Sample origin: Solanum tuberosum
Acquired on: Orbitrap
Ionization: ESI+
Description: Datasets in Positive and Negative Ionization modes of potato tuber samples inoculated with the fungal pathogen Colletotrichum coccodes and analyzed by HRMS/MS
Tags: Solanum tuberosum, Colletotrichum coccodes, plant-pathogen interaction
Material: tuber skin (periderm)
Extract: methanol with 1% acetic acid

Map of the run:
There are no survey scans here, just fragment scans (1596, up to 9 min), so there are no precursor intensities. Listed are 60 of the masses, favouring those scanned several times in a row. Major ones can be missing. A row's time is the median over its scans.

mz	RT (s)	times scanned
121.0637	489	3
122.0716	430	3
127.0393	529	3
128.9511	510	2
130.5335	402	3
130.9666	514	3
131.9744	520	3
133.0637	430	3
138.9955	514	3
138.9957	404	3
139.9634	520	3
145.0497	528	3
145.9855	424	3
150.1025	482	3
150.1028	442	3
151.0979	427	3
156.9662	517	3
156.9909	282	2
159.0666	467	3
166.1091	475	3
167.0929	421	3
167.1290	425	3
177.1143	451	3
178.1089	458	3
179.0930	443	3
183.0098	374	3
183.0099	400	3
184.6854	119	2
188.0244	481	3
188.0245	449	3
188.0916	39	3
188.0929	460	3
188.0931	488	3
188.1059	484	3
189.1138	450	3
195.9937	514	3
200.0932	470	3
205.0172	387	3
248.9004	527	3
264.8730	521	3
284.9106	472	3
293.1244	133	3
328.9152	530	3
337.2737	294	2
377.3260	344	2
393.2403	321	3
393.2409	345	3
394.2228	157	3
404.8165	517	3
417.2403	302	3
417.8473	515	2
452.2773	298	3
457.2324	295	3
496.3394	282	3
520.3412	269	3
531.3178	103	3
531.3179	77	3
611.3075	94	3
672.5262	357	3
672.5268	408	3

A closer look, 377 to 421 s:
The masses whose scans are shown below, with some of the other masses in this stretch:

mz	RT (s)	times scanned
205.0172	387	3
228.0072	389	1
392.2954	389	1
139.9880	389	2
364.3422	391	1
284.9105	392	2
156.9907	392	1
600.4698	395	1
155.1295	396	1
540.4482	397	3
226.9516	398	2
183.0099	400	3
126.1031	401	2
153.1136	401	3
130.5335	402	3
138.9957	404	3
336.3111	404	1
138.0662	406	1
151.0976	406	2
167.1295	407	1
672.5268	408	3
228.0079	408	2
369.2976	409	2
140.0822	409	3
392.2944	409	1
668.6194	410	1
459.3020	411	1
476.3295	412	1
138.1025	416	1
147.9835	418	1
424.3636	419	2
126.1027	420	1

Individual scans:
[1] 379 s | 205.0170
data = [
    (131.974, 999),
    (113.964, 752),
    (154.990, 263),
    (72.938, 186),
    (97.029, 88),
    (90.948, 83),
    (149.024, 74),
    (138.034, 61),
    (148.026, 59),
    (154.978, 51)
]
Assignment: Likely inorganic or metal-containing ion.

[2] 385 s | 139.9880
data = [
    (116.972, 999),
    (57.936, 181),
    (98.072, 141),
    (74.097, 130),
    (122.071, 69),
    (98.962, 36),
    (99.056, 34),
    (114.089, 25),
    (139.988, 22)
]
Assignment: Likely inorganic or metal-containing ion. A better scan would help confirm this.

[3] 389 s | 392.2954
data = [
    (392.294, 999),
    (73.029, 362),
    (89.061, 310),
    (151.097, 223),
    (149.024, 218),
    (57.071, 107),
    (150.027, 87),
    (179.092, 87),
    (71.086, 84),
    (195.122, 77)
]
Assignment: Low-mass fragments fit 89.061 C4H9O2+, 73.029 C3H5O2+, 71.086 C5H11+, 57.071 C4H9+. Often a marker: 89.061 (polyethylene glycol unit); isomers are possible.

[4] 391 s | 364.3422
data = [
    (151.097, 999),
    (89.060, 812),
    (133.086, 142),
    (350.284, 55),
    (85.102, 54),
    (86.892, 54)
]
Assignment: Tentatively 2-[2-(2-tetradecoxyethoxy)ethoxy]ethanol, CCCCCCCCCCCCCCOCCOCCOCCO or a related isomer (C20H42O4, [M+NH4]+).
Annotated peaks:
- 151.097 C6H15O4+
- 85.102 C6H13+

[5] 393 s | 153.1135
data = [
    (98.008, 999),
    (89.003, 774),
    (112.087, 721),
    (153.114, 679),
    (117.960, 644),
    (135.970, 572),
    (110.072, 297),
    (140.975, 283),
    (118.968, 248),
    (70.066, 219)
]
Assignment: Composition C7H13N4+; not identified further. Some main peaks are unassigned, so the spectrum may be mixed.

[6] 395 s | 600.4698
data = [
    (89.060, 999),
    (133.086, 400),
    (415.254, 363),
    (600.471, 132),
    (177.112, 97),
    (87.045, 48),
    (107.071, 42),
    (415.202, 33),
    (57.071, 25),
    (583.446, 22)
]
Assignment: [M+NH4]+ of C30H62O10; probably Polidocanol, CCCCCCCCCCCCOCCOCCOCCOCCOCCOCCOCCOCCOCCO or a near isomer. Likely class: Organooxygen compounds.
Annotated peaks:
- 600.471 C30H66NO10+ precursor
- 415.254 C18H39O10+
- 177.112 C8H17O4+
- 133.086 C6H13O3+
- 107.071 C4H11O3+
- 89.060 C4H9O2+
- 87.045 C4H7O2+

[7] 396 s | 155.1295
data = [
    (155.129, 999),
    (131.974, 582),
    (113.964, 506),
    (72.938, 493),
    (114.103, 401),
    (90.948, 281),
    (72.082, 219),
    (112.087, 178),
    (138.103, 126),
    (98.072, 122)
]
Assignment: Composition C7H15N4+; not identified further. A better scan would help confirm this.

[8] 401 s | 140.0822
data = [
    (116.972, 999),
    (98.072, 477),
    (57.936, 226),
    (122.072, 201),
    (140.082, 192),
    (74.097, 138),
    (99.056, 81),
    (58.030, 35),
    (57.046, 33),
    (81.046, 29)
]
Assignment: C6H10N3O+; most likely C6H9N3O as [M+H]+. No structure assigned. Some main peaks are unassigned, so the spectrum may be mixed.

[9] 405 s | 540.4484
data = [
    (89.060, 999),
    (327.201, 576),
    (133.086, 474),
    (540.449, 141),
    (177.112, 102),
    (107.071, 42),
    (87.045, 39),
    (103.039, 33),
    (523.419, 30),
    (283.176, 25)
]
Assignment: Tentatively CCCCCCCCCCCCCCOCCOCCOCCOCCOCCOCCOCCO or a related isomer (C28H58O8, [M+NH4]+).
Annotated peaks:
- 540.449 C28H62NO8+ precursor
- 327.201 C14H31O8+
- 107.071 C4H11O3+

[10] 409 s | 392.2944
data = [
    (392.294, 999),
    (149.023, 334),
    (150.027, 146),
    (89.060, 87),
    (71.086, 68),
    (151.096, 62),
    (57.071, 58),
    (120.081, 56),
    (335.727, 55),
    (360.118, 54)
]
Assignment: Low-mass fragments fit 120.081 C8H10N+, 89.060 C4H9O2+, 71.086 C5H11+, 57.071 C4H9+. Often a marker: 120.081 (phenylalanine immonium), 89.060 (polyethylene glycol unit); isomers are possible.

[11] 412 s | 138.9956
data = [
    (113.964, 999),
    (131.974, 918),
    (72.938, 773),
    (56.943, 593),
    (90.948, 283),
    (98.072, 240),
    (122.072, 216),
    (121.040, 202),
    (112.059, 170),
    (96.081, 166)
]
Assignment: Likely inorganic or metal-containing ion.

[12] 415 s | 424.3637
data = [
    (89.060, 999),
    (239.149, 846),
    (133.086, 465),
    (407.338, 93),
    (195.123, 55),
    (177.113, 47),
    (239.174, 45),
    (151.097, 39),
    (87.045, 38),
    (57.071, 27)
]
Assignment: [M+NH4]+ of C22H46O6; probably Laureth-5, CCCCCCCCCCCCOCCOCCOCCOCCOCCO or a near isomer.
Ranked candidates for C22H46O6 [M+NH4]+:
- 0.48 Laureth-5, CCCCCCCCCCCCOCCOCCOCCOCCOCCO
- 0.17 CCCCCCCCCCC(C)OCCOCCOCCOCCOCCO
- 0.09 CCCCCCCCCC(CC)OCCOCCOCCOCCOCCO
- 0.04 CCCCCCCC(CCCC)OCCOCCOCCOCCOCCO
- 0.22 not listed
Annotated peaks:
- 407.338 C22H47O6+
- 239.149 C10H23O6+
- 195.123 C8H19O5+

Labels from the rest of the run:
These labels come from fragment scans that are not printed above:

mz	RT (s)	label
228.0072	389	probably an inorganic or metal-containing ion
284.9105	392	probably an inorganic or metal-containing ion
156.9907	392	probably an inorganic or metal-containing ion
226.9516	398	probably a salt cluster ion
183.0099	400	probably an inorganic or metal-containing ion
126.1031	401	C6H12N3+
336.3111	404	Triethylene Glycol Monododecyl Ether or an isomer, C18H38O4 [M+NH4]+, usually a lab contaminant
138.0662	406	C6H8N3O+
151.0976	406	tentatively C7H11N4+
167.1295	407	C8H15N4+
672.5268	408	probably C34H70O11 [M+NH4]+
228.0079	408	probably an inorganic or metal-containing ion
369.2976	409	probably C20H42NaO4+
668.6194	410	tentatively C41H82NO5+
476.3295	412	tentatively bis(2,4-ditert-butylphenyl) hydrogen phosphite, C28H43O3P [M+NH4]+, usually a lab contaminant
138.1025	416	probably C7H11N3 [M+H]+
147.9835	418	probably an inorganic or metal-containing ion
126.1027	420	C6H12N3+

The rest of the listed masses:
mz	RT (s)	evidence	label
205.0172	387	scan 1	probably an inorganic or metal-containing ion
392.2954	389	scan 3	not assigned
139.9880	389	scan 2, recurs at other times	probably an inorganic or metal-containing ion (perhaps background, or a peak's tail)
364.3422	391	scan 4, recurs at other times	tentatively 2-[2-(2-tetradecoxyethoxy)ethoxy]ethanol or an isomer, C20H42O4 [M+NH4]+, usually a lab contaminant (perhaps background, or a peak's tail)
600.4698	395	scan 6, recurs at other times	likely Polidocanol or an isomer, C30H62O10 [M+NH4]+, usually a lab contaminant (perhaps background, or a peak's tail)
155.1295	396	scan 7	probably C7H15N4+
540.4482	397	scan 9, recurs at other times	tentatively CCCCCCCCCCCCCCOCCOCCOCCOCCOCCOCCOCCO or an isomer, C28H58O8 [M+NH4]+, usually a lab contaminant (perhaps background, or a peak's tail)
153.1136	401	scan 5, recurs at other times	probably C7H13N4+ (the spectrum may be mixed) (perhaps background, or a peak's tail)
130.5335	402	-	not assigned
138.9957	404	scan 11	probably an inorganic or metal-containing ion
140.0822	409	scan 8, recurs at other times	probably C6H9N3O [M+H]+ (the spectrum may be mixed) (perhaps background, or a peak's tail)
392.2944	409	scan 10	not assigned
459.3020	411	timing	probably [M+H]+ of the molecule that gives 476.3295 (C28H43O3P), usually a lab contaminant
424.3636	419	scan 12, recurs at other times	likely Laureth-5 or an isomer, C22H46O6 [M+NH4]+, usually a lab contaminant (perhaps background, or a peak's tail)

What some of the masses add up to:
- At 412 s, 2 masses probably come from one molecule, tentatively bis(2,4-ditert-butylphenyl) hydrogen phosphite (C28H43O3P), usually a lab contaminant: 476.3295 [M+NH4]+ and 459.3020 [M+H]+.